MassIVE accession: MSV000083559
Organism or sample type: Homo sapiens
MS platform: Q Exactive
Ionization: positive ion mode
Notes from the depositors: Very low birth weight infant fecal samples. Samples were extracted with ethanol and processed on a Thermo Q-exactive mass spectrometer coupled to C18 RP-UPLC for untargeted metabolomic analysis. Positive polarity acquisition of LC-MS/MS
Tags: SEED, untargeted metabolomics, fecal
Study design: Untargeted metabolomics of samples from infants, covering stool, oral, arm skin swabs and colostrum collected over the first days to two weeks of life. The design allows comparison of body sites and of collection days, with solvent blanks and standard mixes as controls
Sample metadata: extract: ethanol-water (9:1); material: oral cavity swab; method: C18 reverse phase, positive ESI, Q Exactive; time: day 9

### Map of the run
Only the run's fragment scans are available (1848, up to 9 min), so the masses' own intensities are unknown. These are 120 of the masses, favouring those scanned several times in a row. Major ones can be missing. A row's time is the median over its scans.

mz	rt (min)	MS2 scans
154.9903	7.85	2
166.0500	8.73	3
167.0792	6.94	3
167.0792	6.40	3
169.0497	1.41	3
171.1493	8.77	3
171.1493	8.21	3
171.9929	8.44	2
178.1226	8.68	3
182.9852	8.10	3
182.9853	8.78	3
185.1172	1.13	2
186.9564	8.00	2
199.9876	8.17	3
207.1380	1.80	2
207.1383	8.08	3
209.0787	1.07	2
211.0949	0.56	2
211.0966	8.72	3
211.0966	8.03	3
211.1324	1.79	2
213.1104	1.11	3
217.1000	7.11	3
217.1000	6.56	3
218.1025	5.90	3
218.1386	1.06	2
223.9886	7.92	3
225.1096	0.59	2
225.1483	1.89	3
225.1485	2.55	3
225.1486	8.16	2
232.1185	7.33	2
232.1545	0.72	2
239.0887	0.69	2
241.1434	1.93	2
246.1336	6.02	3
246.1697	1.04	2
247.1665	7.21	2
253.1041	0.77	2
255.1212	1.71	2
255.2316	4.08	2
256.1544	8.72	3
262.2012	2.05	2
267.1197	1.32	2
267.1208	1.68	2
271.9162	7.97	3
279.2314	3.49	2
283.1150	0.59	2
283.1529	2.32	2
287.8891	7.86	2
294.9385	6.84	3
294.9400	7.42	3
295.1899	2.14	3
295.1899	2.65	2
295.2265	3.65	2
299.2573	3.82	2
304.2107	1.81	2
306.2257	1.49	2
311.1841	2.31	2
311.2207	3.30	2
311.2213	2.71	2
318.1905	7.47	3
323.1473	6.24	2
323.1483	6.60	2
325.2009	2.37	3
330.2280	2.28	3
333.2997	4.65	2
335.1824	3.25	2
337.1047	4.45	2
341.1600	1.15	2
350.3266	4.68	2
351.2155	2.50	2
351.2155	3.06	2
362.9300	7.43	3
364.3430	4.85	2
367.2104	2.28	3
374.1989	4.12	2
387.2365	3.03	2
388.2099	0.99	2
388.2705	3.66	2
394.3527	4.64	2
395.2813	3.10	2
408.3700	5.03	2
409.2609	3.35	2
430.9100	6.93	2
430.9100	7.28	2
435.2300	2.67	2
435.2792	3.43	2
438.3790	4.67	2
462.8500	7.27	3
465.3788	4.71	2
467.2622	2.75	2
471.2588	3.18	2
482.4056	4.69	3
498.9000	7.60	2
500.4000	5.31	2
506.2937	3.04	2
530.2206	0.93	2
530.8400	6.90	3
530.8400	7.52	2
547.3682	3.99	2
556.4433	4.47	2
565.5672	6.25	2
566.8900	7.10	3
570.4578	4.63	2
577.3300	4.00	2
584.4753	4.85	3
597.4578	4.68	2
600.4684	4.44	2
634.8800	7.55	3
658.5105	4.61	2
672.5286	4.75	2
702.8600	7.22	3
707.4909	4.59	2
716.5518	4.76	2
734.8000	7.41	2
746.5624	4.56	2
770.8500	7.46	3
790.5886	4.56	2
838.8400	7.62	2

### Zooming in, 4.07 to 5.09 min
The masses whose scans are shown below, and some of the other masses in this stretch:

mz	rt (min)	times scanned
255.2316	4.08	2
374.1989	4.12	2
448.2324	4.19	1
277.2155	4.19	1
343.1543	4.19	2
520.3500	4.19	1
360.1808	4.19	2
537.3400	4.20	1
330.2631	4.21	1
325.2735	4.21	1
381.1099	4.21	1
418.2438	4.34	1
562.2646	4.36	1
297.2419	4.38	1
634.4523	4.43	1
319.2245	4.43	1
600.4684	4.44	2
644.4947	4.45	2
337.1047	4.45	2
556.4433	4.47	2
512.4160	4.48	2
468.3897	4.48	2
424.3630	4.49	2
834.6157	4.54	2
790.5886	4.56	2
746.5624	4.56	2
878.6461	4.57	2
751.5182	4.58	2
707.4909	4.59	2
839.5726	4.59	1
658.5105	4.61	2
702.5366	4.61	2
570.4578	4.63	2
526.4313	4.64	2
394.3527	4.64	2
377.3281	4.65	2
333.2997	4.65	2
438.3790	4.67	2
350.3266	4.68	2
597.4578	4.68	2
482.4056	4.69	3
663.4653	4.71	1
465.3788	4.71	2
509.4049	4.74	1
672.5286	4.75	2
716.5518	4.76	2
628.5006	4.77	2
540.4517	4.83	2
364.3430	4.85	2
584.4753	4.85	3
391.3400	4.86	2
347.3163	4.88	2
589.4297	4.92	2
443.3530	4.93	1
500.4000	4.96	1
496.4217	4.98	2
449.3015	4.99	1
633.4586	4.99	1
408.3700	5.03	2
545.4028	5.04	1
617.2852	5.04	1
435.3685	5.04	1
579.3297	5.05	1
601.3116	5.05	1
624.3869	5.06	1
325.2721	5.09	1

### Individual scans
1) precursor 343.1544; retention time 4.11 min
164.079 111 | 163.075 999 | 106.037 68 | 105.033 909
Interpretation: Tentatively Di(propylene glycol) dibenzoate, CC(COCC(C)OC(=O)c1ccccc1)OC(=O)c1ccccc1 (C20H22O5, [M+H]+).
Assigned peaks:
- m/z 105.033 C7H5O+
- m/z 163.075 C10H11O2+
Ranked candidates for C20H22O5 [M+H]+:
- Di(propylene glycol) dibenzoate, CC(COCC(C)OC(=O)c1ccccc1)OC(=O)c1ccccc1, p=0.61
- 2-(2-benzoyloxypropoxy)propyl benzoate, CC(COC(=O)c1ccccc1)OCC(C)OC(=O)c1ccccc1, p=0.11
- 3-(3-benzoyloxypropoxy)propyl benzoate, O=C(OCCCOCCCOC(=O)c1ccccc1)c1ccccc1, p=0.10
- 2-(1-benzoyloxypropan-2-yloxy)propyl benzoate, CC(COC(=O)c1ccccc1)OC(C)COC(=O)c1ccccc1, p=0.09
- not listed, p=0.09

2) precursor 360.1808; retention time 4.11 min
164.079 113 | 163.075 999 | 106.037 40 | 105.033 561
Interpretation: Tentatively Di(propylene glycol) dibenzoate, CC(COCC(C)OC(=O)c1ccccc1)OC(=O)c1ccccc1 (C20H22O5, [M+NH4]+).
Assigned peaks:
- m/z 105.033 C7H5O+
- m/z 163.075 C10H11O2+
Ranked candidates for C20H22O5 [M+NH4]+:
- Di(propylene glycol) dibenzoate, CC(COCC(C)OC(=O)c1ccccc1)OC(=O)c1ccccc1, p=0.63
- 2-(2-benzoyloxypropoxy)propyl benzoate, CC(COC(=O)c1ccccc1)OCC(C)OC(=O)c1ccccc1, p=0.14
- 2-(1-benzoyloxypropan-2-yloxy)propyl benzoate, CC(COC(=O)c1ccccc1)OC(C)COC(=O)c1ccccc1, p=0.06
- 3-(3-benzoyloxypropoxy)propyl benzoate, O=C(OCCCOCCCOC(=O)c1ccccc1)c1ccccc1, p=0.04
- not listed, p=0.13

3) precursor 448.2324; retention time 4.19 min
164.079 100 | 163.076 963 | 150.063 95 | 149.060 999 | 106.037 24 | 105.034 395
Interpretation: C24H34NO7+; most likely C24H30O7 as [M+NH4]+. No structure assigned.
Assigned peaks:
- m/z 105.034 C7H5O+
- m/z 149.060 C9H9O2+
- m/z 163.076 C10H11O2+

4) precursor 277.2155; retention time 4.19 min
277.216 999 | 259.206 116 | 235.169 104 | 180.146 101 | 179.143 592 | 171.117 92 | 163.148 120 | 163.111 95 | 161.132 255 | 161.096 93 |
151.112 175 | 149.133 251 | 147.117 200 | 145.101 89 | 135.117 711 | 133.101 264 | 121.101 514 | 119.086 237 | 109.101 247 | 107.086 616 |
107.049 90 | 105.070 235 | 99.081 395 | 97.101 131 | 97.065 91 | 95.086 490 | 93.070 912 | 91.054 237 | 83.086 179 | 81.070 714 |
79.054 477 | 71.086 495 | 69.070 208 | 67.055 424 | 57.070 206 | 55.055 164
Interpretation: Tentative composition C16H30NaO2+. Another ion of the same compound would help confirm this.
Assigned peaks:
- m/z 55.055 C4H7+
- m/z 57.070 C4H9+
- m/z 67.055 C5H7+
- m/z 69.070 C5H9+
- m/z 71.086 C5H11+
- m/z 79.054 C6H7+
- m/z 81.070 C6H9+
- m/z 83.086 C6H11+
- m/z 91.054 C7H7+
- m/z 93.070 C7H9+
- m/z 95.086 C7H11+
- m/z 97.065 C6H9O+
- m/z 97.101 C7H13+
- m/z 99.081 C6H11O+
- m/z 105.070 C8H9+
- m/z 107.086 C8H11+
- m/z 109.101 C8H13+
- m/z 119.086 C9H11+
- m/z 121.101 C9H13+
- m/z 133.101 C10H13+
- m/z 135.117 C10H15+
- m/z 147.117 C11H15+
- m/z 149.133 C11H17+
- m/z 151.112 C10H15O+
- m/z 163.148 C12H19+
- m/z 179.143 C12H19O+
- m/z 277.216 precursor

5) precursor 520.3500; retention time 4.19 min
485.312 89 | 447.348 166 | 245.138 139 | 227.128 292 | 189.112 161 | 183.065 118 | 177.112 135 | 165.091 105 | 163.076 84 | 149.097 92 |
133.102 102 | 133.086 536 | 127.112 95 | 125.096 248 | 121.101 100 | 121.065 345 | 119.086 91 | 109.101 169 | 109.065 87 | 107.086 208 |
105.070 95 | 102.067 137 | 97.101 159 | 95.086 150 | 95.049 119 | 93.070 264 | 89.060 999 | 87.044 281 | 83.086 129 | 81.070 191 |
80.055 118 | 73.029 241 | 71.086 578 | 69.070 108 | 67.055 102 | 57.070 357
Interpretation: Tentative composition C26H50NO9+. This scan alone may not settle the call.
Assigned peaks:
- m/z 57.070 C4H9+
- m/z 67.055 C5H7+
- m/z 69.070 C5H9+
- m/z 71.086 C5H11+
- m/z 73.029 C3H5O2+
- m/z 81.070 C6H9+
- m/z 83.086 C6H11+
- m/z 87.044 C4H7O2+
- m/z 89.060 C4H9O2+
- m/z 93.070 C7H9+
- m/z 95.049 C6H7O+
- m/z 95.086 C7H11+
- m/z 97.101 C7H13+
- m/z 105.070 C8H9+
- m/z 107.086 C8H11+
- m/z 109.065 C7H9O+
- m/z 109.101 C8H13+
- m/z 119.086 C9H11+
- m/z 121.065 C8H9O+
- m/z 121.101 C9H13+
- m/z 127.112 C8H15O+
- m/z 133.086 C6H13O3+
- m/z 133.102 C10H13+
- m/z 149.097 C10H13O+
- m/z 163.076 C10H11O2+
- m/z 165.091 C10H13O2+
- m/z 177.112 C8H17O4+
- m/z 183.065 C9H11O4+
- m/z 189.112 C9H17O4+
- m/z 227.128 C12H19O4+
- m/z 245.138 C12H21O5+
- m/z 485.312 C26H45O8+

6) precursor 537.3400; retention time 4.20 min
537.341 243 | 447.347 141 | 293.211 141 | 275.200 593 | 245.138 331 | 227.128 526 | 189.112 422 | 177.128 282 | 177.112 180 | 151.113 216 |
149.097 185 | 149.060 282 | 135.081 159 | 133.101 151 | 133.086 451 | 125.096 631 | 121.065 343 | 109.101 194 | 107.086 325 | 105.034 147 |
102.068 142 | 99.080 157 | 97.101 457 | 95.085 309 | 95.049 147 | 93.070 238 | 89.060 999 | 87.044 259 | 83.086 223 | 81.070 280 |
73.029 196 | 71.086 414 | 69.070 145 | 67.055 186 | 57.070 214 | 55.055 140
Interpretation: Tentative composition C30H49O8+. This scan alone may not settle the call.
Assigned peaks:
- m/z 55.055 C4H7+
- m/z 57.070 C4H9+
- m/z 67.055 C5H7+
- m/z 69.070 C5H9+
- m/z 71.086 C5H11+
- m/z 73.029 C3H5O2+
- m/z 81.070 C6H9+
- m/z 83.086 C6H11+
- m/z 87.044 C4H7O2+
- m/z 93.070 C7H9+
- m/z 95.049 C6H7O+
- m/z 95.085 C7H11+
- m/z 97.101 C7H13+
- m/z 99.080 C6H11O+
- m/z 105.034 C7H5O+
- m/z 107.086 C8H11+
- m/z 109.101 C8H13+
- m/z 121.065 C8H9O+
- m/z 133.101 C10H13+
- m/z 135.081 C9H11O+
- m/z 149.060 C9H9O2+
- m/z 149.097 C10H13O+
- m/z 151.113 C10H15O+
- m/z 177.128 C12H17O+
- m/z 189.112 C9H17O4+
- m/z 227.128 C12H19O4+
- m/z 245.138 C12H21O5+
- m/z 275.200 C18H27O2+
- m/z 293.211 C18H29O3+
- m/z 447.347 C28H47O4+
- m/z 537.341 precursor

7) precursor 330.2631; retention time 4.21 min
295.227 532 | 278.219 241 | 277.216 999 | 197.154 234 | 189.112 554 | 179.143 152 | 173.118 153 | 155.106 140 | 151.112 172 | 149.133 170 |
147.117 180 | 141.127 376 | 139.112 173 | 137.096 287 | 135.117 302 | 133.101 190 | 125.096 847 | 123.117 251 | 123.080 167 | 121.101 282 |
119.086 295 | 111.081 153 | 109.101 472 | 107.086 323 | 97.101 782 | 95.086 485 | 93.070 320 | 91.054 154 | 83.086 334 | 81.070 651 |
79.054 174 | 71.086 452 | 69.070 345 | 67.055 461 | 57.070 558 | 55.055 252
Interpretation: Ion formula C18H36NO4+; adduct and structure open. This scan alone may not settle the call.
Assigned peaks:
- m/z 55.055 C4H7+
- m/z 57.070 C4H9+
- m/z 67.055 C5H7+
- m/z 69.070 C5H9+
- m/z 71.086 C5H11+
- m/z 79.054 C6H7+
- m/z 81.070 C6H9+
- m/z 83.086 C6H11+
- m/z 91.054 C7H7+
- m/z 93.070 C7H9+
- m/z 95.086 C7H11+
- m/z 97.101 C7H13+
- m/z 107.086 C8H11+
- m/z 109.101 C8H13+
- m/z 111.081 C7H11O+
- m/z 119.086 C9H11+
- m/z 121.101 C9H13+
- m/z 123.117 C9H15+
- m/z 133.101 C10H13+
- m/z 135.117 C10H15+
- m/z 137.096 C9H13O+
- m/z 139.112 C9H15O+
- m/z 141.127 C9H17O+
- m/z 147.117 C11H15+
- m/z 149.133 C11H17+
- m/z 151.112 C10H15O+
- m/z 155.106 C9H15O2+
- m/z 173.118 C9H17O3+
- m/z 179.143 C12H19O+
- m/z 189.112 C9H17O4+
- m/z 197.154 C12H21O2+
- m/z 277.216 C18H29O2+
- m/z 295.227 C18H31O3+

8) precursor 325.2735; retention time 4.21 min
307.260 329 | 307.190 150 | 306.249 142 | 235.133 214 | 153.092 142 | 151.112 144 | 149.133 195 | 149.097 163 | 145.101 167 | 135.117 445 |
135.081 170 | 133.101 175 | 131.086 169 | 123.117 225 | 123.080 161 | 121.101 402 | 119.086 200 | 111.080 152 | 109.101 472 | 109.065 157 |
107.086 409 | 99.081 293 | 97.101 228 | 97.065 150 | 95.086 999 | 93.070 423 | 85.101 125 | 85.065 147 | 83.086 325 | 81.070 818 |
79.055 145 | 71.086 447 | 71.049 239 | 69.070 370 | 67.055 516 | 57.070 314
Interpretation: Ion formula C20H37O3+; adduct and structure open.
Assigned peaks:
- m/z 57.070 C4H9+
- m/z 67.055 C5H7+
- m/z 69.070 C5H9+
- m/z 71.049 C4H7O+
- m/z 71.086 C5H11+
- m/z 79.055 C6H7+
- m/z 81.070 C6H9+
- m/z 83.086 C6H11+
- m/z 85.065 C5H9O+
- m/z 85.101 C6H13+
- m/z 93.070 C7H9+
- m/z 95.086 C7H11+
- m/z 97.065 C6H9O+
- m/z 97.101 C7H13+
- m/z 99.081 C6H11O+
- m/z 107.086 C8H11+
- m/z 109.065 C7H9O+
- m/z 109.101 C8H13+
- m/z 111.080 C7H11O+
- m/z 119.086 C9H11+
- m/z 121.101 C9H13+
- m/z 123.117 C9H15+
- m/z 131.086 C10H11+
- m/z 133.101 C10H13+
- m/z 135.081 C9H11O+
- m/z 135.117 C10H15+
- m/z 145.101 C11H13+
- m/z 149.097 C10H13O+
- m/z 149.133 C11H17+
- m/z 151.112 C10H15O+
- m/z 153.092 C9H13O2+

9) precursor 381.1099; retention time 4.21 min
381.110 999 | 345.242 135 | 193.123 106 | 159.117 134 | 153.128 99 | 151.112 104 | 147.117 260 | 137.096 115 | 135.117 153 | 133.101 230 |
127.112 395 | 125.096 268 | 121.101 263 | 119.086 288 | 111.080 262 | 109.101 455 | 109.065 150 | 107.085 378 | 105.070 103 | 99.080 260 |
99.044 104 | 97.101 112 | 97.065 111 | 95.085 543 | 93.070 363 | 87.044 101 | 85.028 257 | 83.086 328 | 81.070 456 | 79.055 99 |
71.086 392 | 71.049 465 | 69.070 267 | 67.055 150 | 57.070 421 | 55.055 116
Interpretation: Formula only (level 4): C20H22O5, [M+K]+.
Assigned peaks:
- m/z 55.055 C4H7+
- m/z 57.070 C4H9+
- m/z 67.055 C5H7+
- m/z 69.070 C5H9+
- m/z 71.049 C4H7O+
- m/z 71.086 C5H11+
- m/z 79.055 C6H7+
- m/z 81.070 C6H9+
- m/z 83.086 C6H11+
- m/z 85.028 C4H5O2+
- m/z 87.044 C4H7O2+
- m/z 93.070 C7H9+
- m/z 95.085 C7H11+
- m/z 97.065 C6H9O+
- m/z 97.101 C7H13+
- m/z 99.044 C5H7O2+
- m/z 99.080 C6H11O+
- m/z 105.070 C8H9+
- m/z 107.085 C8H11+
- m/z 109.065 C7H9O+
- m/z 109.101 C8H13+
- m/z 111.080 C7H11O+
- m/z 119.086 C9H11+
- m/z 121.101 C9H13+
- m/z 127.112 C8H15O+
- m/z 133.101 C10H13+
- m/z 135.117 C10H15+
- m/z 137.096 C9H13O+
- m/z 147.117 C11H15+
- m/z 151.112 C10H15O+
- m/z 153.128 C10H17O+
- m/z 159.117 C12H15+
- m/z 193.123 C12H17O2+
- m/z 381.110 precursor

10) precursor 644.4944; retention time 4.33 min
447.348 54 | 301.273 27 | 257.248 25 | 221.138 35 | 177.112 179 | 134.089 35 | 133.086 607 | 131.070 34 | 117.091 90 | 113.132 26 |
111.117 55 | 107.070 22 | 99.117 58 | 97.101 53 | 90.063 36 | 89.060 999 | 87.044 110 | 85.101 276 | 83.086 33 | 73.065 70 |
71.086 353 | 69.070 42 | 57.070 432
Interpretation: Tentatively CCCCCCCCCCCCOCCOCCOCCOCCOCCOCCOCCOCCOCCOCCO or a related isomer (C32H66O11, [M+NH4]+). Likely class: Organooxygen compounds.
Assigned peaks:
- m/z 57.070 C4H9+
- m/z 69.070 C5H9+
- m/z 71.086 C5H11+
- m/z 73.065 C4H9O+
- m/z 85.101 C6H13+
- m/z 87.044 C4H7O2+
- m/z 89.060 C4H9O2+
- m/z 97.101 C7H13+
- m/z 99.117 C7H15+
- m/z 111.117 C8H15+
- m/z 117.091 C6H13O2+
- m/z 133.086 C6H13O3+
- m/z 177.112 C8H17O4+

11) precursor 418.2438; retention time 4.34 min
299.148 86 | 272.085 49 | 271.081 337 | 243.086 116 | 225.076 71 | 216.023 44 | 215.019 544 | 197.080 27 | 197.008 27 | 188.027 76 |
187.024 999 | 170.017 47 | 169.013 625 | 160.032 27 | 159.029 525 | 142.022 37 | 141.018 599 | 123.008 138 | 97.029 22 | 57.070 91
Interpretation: C20H36NO8+; most likely C20H32O8 as [M+NH4]+. No structure assigned.
Assigned peaks:
- m/z 57.070 C4H9+
- m/z 141.018 C6H5O4+
- m/z 159.029 C6H7O5+
- m/z 169.013 C7H5O5+
- m/z 187.024 C7H7O6+
- m/z 215.019 C8H7O7+
- m/z 225.076 C11H13O5+
- m/z 243.086 C11H15O6+
- m/z 299.148 C15H23O6+

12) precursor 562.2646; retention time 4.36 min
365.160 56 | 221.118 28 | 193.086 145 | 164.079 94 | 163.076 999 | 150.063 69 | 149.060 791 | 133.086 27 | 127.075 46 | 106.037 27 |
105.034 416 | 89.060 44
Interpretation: C29H40NO10+; most likely C29H36O10 as [M+NH4]+. No structure assigned.
Assigned peaks:
- m/z 89.060 C4H9O2+
- m/z 105.034 C7H5O+
- m/z 127.075 C7H11O2+
- m/z 149.060 C9H9O2+
- m/z 163.076 C10H11O2+
- m/z 193.086 C11H13O3+
- m/z 365.160 C19H25O7+

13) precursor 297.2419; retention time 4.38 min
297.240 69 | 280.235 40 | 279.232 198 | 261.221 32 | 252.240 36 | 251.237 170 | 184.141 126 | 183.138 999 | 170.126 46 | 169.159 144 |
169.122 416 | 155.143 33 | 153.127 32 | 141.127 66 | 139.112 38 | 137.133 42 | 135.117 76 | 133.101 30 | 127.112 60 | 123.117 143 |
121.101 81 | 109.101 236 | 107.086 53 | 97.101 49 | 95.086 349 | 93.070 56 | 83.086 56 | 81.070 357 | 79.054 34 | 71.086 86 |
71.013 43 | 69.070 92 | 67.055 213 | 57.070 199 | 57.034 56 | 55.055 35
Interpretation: Ion formula C18H33O3+; adduct and structure open.
Assigned peaks:
- m/z 57.034 C3H5O+
- m/z 57.070 C4H9+
- m/z 67.055 C5H7+
- m/z 69.070 C5H9+
- m/z 71.013 C3H3O2+
- m/z 71.086 C5H11+
- m/z 81.070 C6H9+
- m/z 83.086 C6H11+
- m/z 93.070 C7H9+
- m/z 95.086 C7H11+
- m/z 97.101 C7H13+
- m/z 107.086 C8H11+
- m/z 109.101 C8H13+
- m/z 121.101 C9H13+
- m/z 123.117 C9H15+
- m/z 127.112 C8H15O+
- m/z 135.117 C10H15+
- m/z 137.133 C10H17+
- m/z 141.127 C9H17O+
- m/z 169.122 C10H17O2+
- m/z 169.159 C11H21O+
- m/z 183.138 C11H19O2+
- m/z 251.237 C17H31O+
- m/z 279.232 C18H31O2+
- m/z 297.240 precursor

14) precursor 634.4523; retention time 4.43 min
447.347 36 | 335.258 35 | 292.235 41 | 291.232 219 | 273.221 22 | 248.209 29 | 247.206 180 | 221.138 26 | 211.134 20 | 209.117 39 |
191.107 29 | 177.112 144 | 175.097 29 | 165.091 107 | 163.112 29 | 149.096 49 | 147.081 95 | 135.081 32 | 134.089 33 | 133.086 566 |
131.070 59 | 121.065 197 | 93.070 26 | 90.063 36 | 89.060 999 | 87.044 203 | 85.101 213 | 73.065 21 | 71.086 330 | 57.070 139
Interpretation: Nonoxynol-9, C33H60O10, [M+NH4]+, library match (level 2). SMILES CCCCCCCCCc1ccc(OCCOCCOCCOCCOCCOCCOCCOCCOCCO)cc1.
Assigned peaks:
- m/z 57.070 C4H9+ (piece *CCCC)
- m/z 71.086 C5H11+ (piece *CCCCC)
- m/z 85.101 C6H13+ (piece *CCCCCC)
- m/z 87.044 C4H7O2+
- m/z 89.060 C4H9O2+ (piece *CCOCCO)
- m/z 93.070 C7H9+
- m/z 121.065 C8H9O+
- m/z 131.070 C6H11O3+
- m/z 133.086 C6H13O3+ (piece *CCOCCOCCO)
- m/z 135.081 C9H11O+
- m/z 147.081 C10H11O+
- m/z 149.096 C10H13O+
- m/z 163.112 C11H15O+
- m/z 165.091 C10H13O2+
- m/z 175.097 C8H15O4+
- m/z 177.112 C8H17O4+ (piece *CCOCCOCCOCCO)
- m/z 191.107 C12H15O2+
- m/z 209.117 C12H17O3+
- m/z 211.134 C12H19O3+
- m/z 221.138 C10H21O5+ (piece *CCOCCOCCOCCOCCO)
- m/z 247.206 C17H27O+ (piece *CCOc1ccc(CCCCCCCCC)cc1)
- m/z 273.221 C19H29O+
- m/z 291.232 C19H31O2+ (piece *CCOCCOc1ccc(CCCCCCCCC)cc1)
- m/z 335.258 C21H35O3+ (piece *CCOCCOCCOc1ccc(CCCCCCCCC)cc1)

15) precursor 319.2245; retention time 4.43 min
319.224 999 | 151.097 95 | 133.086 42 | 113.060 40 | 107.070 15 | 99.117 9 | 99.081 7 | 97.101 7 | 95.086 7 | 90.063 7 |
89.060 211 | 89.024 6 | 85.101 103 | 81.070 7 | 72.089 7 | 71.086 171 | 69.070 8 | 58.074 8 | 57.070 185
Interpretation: Ion formula C18H32NaO3+; adduct and structure open. Another ion of the same compound would help confirm this.
Assigned peaks:
- m/z 57.070 C4H9+
- m/z 71.086 C5H11+
- m/z 85.101 C6H13+
- m/z 99.117 C7H15+
- m/z 107.070 C4H11O3+
- m/z 113.060 C6H9O2+
- m/z 319.224 precursor

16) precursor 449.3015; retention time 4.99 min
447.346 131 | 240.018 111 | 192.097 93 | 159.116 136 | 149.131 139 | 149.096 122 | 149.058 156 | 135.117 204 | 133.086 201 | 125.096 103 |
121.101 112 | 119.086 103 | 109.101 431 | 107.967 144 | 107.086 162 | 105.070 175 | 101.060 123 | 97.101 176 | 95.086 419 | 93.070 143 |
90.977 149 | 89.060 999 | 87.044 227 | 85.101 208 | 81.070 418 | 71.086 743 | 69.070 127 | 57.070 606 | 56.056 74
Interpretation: Small ions: 135.117 C10H15+, 121.101 C9H13+, 119.086 C9H11+, 109.101 C8H13+, 107.086 C8H11+, 105.070 C8H9+, 97.101 C7H13+, 95.086 C7H11+, 93.070 C7H9+, 89.060 C4H9O2+, 87.044 C4H7O2+, 85.101 C6H13+, 81.070 C6H9+, 71.086 C5H11+, 69.070 C5H9+, 57.070 C4H9+. Tentative formulas, best first: C25H41N2O5+, score 0.32.

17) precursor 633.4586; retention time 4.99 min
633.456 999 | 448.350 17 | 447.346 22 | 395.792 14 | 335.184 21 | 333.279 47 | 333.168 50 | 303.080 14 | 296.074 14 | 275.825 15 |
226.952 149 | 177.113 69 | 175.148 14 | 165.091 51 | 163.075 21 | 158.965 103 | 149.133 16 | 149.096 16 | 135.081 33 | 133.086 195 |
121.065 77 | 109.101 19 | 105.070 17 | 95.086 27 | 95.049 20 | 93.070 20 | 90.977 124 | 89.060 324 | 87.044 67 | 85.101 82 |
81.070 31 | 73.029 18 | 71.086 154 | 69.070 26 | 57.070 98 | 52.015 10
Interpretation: Tentative composition C34H65O10+. Another ion of the same compound would help confirm this.
Assigned peaks:
- m/z 57.070 C4H9+
- m/z 69.070 C5H9+
- m/z 71.086 C5H11+
- m/z 73.029 C3H5O2+
- m/z 81.070 C6H9+
- m/z 85.101 C6H13+
- m/z 87.044 C4H7O2+
- m/z 93.070 C7H9+
- m/z 95.049 C6H7O+
- m/z 95.086 C7H11+
- m/z 105.070 C8H9+
- m/z 109.101 C8H13+
- m/z 121.065 C8H9O+
- m/z 135.081 C9H11O+
- m/z 149.096 C10H13O+
- m/z 149.133 C11H17+
- m/z 163.075 C10H11O2+
- m/z 165.091 C10H13O2+
- m/z 175.148 C13H19+
- m/z 333.168 C19H25O5+
- m/z 333.279 C22H37O2+
- m/z 335.184 C19H27O5+
- m/z 633.456 precursor

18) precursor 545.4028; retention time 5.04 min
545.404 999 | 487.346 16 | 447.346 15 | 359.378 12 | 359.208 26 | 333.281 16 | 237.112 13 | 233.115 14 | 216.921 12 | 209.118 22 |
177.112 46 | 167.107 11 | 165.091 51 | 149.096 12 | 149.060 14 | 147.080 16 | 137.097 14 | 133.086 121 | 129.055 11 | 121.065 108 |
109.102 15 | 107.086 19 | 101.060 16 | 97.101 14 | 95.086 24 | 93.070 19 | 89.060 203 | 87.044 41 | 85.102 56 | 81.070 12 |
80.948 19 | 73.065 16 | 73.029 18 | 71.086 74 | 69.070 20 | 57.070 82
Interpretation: C28H58NaO8+; most likely C28H58O8 as [M+Na]+. No structure assigned. Likely class: Organooxygen compounds. Another ion of the same compound would help confirm this.
Assigned peaks:
- m/z 57.070 C4H9+
- m/z 69.070 C5H9+
- m/z 71.086 C5H11+
- m/z 73.029 C3H5O2+
- m/z 73.065 C4H9O+
- m/z 81.070 C6H9+
- m/z 85.102 C6H13+
- m/z 87.044 C4H7O2+
- m/z 93.070 C7H9+
- m/z 95.086 C7H11+
- m/z 97.101 C7H13+
- m/z 101.060 C5H9O2+
- m/z 107.086 C8H11+
- m/z 109.102 C8H13+
- m/z 121.065 C8H9O+
- m/z 129.055 C6H9O3+
- m/z 137.097 C9H13O+
- m/z 147.080 C10H11O+
- m/z 149.060 C9H9O2+
- m/z 149.096 C10H13O+
- m/z 165.091 C10H13O2+
- m/z 167.107 C10H15O2+
- m/z 209.118 C12H17O3+
- m/z 545.404 precursor

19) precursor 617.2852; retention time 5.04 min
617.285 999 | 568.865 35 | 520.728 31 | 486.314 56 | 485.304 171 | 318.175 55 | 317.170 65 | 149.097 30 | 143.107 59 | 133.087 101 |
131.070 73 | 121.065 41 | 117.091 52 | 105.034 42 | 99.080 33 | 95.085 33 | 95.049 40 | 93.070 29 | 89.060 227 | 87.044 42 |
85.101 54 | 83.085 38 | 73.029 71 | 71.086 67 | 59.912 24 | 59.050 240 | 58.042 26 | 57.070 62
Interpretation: C28H51KO10P+; most likely C28H51O10P as [M+K]+. No structure assigned. Another ion of the same compound would help confirm this.
Assigned peaks:
- m/z 57.070 C4H9+
- m/z 59.050 C3H7O+
- m/z 71.086 C5H11+
- m/z 73.029 C3H5O2+
- m/z 83.085 C6H11+
- m/z 85.101 C6H13+
- m/z 87.044 C4H7O2+
- m/z 89.060 C4H9O2+
- m/z 93.070 C7H9+
- m/z 95.049 C6H7O+
- m/z 95.085 C7H11+
- m/z 99.080 C6H11O+
- m/z 105.034 C7H5O+
- m/z 117.091 C6H13O2+
- m/z 121.065 C8H9O+
- m/z 131.070 C6H11O3+
- m/z 133.087 C6H13O3+
- m/z 143.107 C8H15O2+
- m/z 149.097 C10H13O+
- m/z 485.304 C26H46O6P+
- m/z 486.314 C26H47O6P+•
- m/z 617.285 precursor

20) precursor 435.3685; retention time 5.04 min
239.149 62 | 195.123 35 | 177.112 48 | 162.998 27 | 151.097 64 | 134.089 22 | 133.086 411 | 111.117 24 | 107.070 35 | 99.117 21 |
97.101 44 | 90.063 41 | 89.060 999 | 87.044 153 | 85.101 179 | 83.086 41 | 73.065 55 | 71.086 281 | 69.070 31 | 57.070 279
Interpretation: Tentatively CCCCCCCCCCCCCCOCCOCCOCCOCCOCCO or a related isomer (C24H50O6, [M+H]+). Likely class: Organooxygen compounds.
Assigned peaks:
- m/z 57.070 C4H9+
- m/z 71.086 C5H11+
- m/z 73.065 C4H9O+
- m/z 83.086 C6H11+
- m/z 85.101 C6H13+
- m/z 87.044 C4H7O2+
- m/z 97.101 C7H13+
- m/z 151.097 C6H15O4+
- m/z 239.149 C10H23O6+

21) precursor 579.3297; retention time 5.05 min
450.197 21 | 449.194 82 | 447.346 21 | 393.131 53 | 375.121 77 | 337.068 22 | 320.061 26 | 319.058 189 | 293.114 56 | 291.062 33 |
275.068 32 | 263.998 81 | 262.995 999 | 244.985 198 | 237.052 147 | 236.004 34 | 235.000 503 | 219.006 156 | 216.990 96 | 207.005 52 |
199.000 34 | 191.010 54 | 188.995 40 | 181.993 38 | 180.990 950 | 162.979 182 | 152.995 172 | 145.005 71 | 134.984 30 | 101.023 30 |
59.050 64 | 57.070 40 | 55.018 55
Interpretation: Elutes with scan 19, and together they fit one molecule, C28H51O10P, as [M+K]+ there and [M+H]+ here. That would make the ion C28H52O10P+.
Assigned peaks:
- m/z 55.018 C3H3O+
- m/z 57.070 C4H9+
- m/z 59.050 C3H7O+
- m/z 145.005 C5H6O3P+
- m/z 152.995 C3H6O5P+
- m/z 162.979 C4H4O5P+
- m/z 180.990 C4H6O6P+
- m/z 191.010 C6H8O5P+
- m/z 207.005 C6H8O6P+
- m/z 216.990 C7H6O6P+
- m/z 219.006 C7H8O6P+
- m/z 235.000 C7H8O7P+
- m/z 237.052 C8H14O6P+
- m/z 244.985 C8H6O7P+
- m/z 262.995 C8H8O8P+
- m/z 293.114 C12H22O6P+
- m/z 393.131 C16H26O9P+
- m/z 449.194 C20H34O9P+

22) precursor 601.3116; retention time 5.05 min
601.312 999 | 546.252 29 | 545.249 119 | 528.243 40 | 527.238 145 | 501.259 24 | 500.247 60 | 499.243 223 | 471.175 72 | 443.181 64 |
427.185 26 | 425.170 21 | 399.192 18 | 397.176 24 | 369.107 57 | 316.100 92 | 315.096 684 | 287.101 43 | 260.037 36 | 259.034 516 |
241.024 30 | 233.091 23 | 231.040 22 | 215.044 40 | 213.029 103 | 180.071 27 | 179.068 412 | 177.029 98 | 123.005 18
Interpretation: Appears at about the same time as scan 19, and the two masses fit one molecule, C28H51O10P, as [M+K]+ there and [M+Na]+ here. The ion is then C28H51NaO10P+.
Assigned peaks:
- m/z 177.029 C4H11NaO4P+
- m/z 179.068 C8H12NaO3+
- m/z 213.029 C7H11NaO4P+
- m/z 215.044 C7H13NaO4P+
- m/z 241.024 C8H11NaO5P+
- m/z 259.034 C8H13NaO6P+
- m/z 287.101 C11H21NaO5P+
- m/z 315.096 C12H21NaO6P+
- m/z 369.107 C15H23NaO7P+
- m/z 443.181 C19H33NaO8P+
- m/z 471.175 C20H33NaO9P+
- m/z 527.238 C24H41NaO9P+
- m/z 545.249 C24H43NaO10P+
- m/z 601.312 precursor

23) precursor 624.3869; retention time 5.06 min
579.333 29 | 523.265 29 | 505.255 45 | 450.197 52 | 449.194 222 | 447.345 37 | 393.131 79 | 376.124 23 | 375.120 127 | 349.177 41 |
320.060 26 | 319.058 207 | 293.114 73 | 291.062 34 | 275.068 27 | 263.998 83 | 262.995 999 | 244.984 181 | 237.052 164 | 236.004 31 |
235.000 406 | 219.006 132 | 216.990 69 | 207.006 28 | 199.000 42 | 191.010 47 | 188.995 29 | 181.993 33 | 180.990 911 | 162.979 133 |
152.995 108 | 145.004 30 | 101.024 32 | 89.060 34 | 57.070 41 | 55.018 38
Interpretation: Tentative composition C30H59NO10P+.
Assigned peaks:
- m/z 57.070 C4H9+
- m/z 152.995 C3H6O5P+
- m/z 162.979 C4H4O5P+
- m/z 180.990 C4H6O6P+
- m/z 191.010 C6H8O5P+
- m/z 199.000 C4H8O7P+
- m/z 216.990 C7H6O6P+
- m/z 219.006 C7H8O6P+
- m/z 235.000 C7H8O7P+
- m/z 237.052 C8H14O6P+
- m/z 244.984 C8H6O7P+
- m/z 262.995 C8H8O8P+
- m/z 293.114 C12H22O6P+
- m/z 319.058 C12H16O8P+
- m/z 349.177 C16H30O6P+

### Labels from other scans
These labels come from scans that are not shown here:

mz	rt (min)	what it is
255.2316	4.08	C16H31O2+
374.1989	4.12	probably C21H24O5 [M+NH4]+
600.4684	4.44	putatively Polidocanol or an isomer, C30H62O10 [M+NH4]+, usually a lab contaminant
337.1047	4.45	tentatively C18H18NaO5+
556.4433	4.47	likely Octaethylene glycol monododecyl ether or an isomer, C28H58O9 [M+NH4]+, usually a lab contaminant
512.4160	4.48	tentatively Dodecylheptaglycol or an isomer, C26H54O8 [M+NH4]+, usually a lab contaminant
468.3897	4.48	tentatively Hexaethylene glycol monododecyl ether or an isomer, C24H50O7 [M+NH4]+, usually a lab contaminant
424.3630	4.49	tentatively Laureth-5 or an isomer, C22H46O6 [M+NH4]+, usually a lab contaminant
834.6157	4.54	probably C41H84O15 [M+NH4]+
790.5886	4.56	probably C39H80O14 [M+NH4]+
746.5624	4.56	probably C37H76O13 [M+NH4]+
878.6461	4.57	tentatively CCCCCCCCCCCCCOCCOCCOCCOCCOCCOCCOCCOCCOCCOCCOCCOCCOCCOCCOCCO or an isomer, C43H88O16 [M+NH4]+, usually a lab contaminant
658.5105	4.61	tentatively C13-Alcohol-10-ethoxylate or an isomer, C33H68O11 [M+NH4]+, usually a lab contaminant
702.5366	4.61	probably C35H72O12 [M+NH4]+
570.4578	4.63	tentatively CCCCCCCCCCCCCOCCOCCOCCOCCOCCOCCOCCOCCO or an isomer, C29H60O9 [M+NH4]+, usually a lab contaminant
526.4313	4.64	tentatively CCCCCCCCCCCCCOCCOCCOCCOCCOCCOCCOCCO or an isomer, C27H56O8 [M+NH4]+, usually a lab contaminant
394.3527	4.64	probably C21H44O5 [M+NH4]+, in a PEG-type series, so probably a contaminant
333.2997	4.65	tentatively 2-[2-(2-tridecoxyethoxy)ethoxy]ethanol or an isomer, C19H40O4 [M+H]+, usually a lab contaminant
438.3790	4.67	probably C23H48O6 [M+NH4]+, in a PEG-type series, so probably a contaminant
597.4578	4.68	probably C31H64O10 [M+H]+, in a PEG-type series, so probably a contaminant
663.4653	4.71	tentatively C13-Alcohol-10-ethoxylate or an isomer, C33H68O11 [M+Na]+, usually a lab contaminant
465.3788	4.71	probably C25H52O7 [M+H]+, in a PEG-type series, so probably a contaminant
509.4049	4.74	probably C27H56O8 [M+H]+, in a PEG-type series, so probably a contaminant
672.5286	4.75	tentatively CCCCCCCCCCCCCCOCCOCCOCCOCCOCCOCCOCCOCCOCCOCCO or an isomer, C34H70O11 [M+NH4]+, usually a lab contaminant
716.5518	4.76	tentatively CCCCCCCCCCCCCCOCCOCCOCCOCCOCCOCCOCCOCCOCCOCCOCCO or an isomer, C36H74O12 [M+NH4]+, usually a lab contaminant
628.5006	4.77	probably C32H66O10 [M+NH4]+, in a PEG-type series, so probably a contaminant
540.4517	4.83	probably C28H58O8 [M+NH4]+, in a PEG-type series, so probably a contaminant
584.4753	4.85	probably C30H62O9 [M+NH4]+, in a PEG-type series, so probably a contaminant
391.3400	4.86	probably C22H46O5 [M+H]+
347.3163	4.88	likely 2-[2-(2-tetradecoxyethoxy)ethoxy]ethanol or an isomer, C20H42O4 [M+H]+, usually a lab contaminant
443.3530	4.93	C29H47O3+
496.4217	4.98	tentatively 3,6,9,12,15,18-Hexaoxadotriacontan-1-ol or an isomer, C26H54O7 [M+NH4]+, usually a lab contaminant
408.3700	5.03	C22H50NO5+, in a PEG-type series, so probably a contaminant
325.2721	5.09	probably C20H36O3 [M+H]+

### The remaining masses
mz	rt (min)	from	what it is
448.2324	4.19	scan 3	probably C24H30O7 [M+NH4]+
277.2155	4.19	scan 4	tentatively C16H30NaO2+
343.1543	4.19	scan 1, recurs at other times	tentatively Di(propylene glycol) dibenzoate, C20H22O5 [M+H]+, usually a lab contaminant (perhaps background, or a peak's tail)
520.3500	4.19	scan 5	tentatively C26H50NO9+
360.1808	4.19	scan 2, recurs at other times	tentatively Di(propylene glycol) dibenzoate, C20H22O5 [M+NH4]+, usually a lab contaminant (perhaps background, or a peak's tail)
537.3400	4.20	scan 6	tentatively C30H49O8+
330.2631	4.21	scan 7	probably C18H36NO4+
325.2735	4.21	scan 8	C20H37O3+
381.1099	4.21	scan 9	probably C20H22O5 [M+K]+
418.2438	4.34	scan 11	probably C20H32O8 [M+NH4]+
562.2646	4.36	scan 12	probably C29H36O10 [M+NH4]+
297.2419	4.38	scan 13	C18H33O3+
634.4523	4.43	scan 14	putatively Nonoxynol-9, C33H60O10 [M+NH4]+, usually a lab contaminant
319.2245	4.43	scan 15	probably C18H32NaO3+
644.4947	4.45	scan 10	tentatively CCCCCCCCCCCCOCCOCCOCCOCCOCCOCCOCCOCCOCCOCCO or an isomer, C32H66O11 [M+NH4]+, usually a lab contaminant
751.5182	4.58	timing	probably [M+Na]+ of the molecule that gives 746.5624 (C37H76O13)
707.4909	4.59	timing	probably [M+Na]+ of the molecule that gives 702.5366 (C35H72O12)
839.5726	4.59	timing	probably [M+Na]+ of the molecule that gives 834.6157 (C41H84O15)
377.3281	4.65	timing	probably [M+H]+ of the molecule that gives 394.3527 (C21H44O5), in a PEG-type series, so probably a contaminant
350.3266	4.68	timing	probably [M+NH4]+ of the molecule that gives 333.2997 (tentatively 2-[2-(2-tridecoxyethoxy)ethoxy]ethanol or an isomer), usually a lab contaminant
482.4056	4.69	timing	probably [M+NH4]+ of the molecule that gives 465.3788 (C25H52O7), in a PEG-type series, so probably a contaminant
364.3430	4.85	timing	probably [M+NH4]+ of the molecule that gives 347.3163 (likely 2-[2-(2-tetradecoxyethoxy)ethoxy]ethanol or an isomer), usually a lab contaminant
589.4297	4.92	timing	probably [M+Na]+ of the molecule that gives 584.4753 (C30H62O9), in a PEG-type series, so probably a contaminant
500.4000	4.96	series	likely an ethoxylated polymer, one of a series with steps of C2H4O
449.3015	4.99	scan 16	unlabelled
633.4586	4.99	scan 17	tentatively C34H65O10+
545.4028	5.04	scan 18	probably C28H58O8 [M+Na]+
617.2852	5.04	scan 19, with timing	probably [M+K]+ of the molecule that gives 601.3116 (C28H51O10P)
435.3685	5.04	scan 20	tentatively CCCCCCCCCCCCCCOCCOCCOCCOCCOCCO or an isomer, C24H50O6 [M+H]+, usually a lab contaminant
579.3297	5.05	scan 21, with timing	probably [M+H]+ of the molecule that gives 601.3116 (C28H51O10P)
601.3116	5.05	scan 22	probably C28H51O10P [M+Na]+
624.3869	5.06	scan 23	tentatively C30H59NO10P+

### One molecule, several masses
- At 4.54 min, 2 masses probably come from one molecule, C41H84O15: 834.6157 [M+NH4]+ and 839.5726 [M+Na]+.
- At 4.56 min, 2 masses probably come from one molecule, C37H76O13: 746.5624 [M+NH4]+ and 751.5182 [M+Na]+.
- At 4.61 min, 2 masses probably come from one molecule, C35H72O12: 702.5366 [M+NH4]+ and 707.4909 [M+Na]+.
- At 4.64 min, 2 masses probably come from one molecule, C21H44O5, in a PEG-type series, so probably a contaminant: 394.3527 [M+NH4]+ and 377.3281 [M+H]+.
- At 4.65 min, 2 masses probably come from one molecule, tentatively 2-[2-(2-tridecoxyethoxy)ethoxy]ethanol or an isomer (C19H40O4), usually a lab contaminant: 333.2997 [M+H]+ and 350.3266 [M+NH4]+.
- At 4.71 min, 2 masses probably come from one molecule, C25H52O7, in a PEG-type series, so probably a contaminant: 465.3788 [M+H]+ and 482.4056 [M+NH4]+.
- At 4.85 min, 2 masses probably come from one molecule, C30H62O9, in a PEG-type series, so probably a contaminant: 584.4753 [M+NH4]+ and 589.4297 [M+Na]+.
- At 4.88 min, 2 masses probably come from one molecule, likely 2-[2-(2-tetradecoxyethoxy)ethoxy]ethanol or an isomer (C20H42O4), usually a lab contaminant: 347.3163 [M+H]+ and 364.3430 [M+NH4]+.
- At 5.05 min, 3 masses probably come from one molecule, C28H51O10P: 601.3116 [M+Na]+, 579.3297 [M+H]+ and 617.2852 [M+K]+.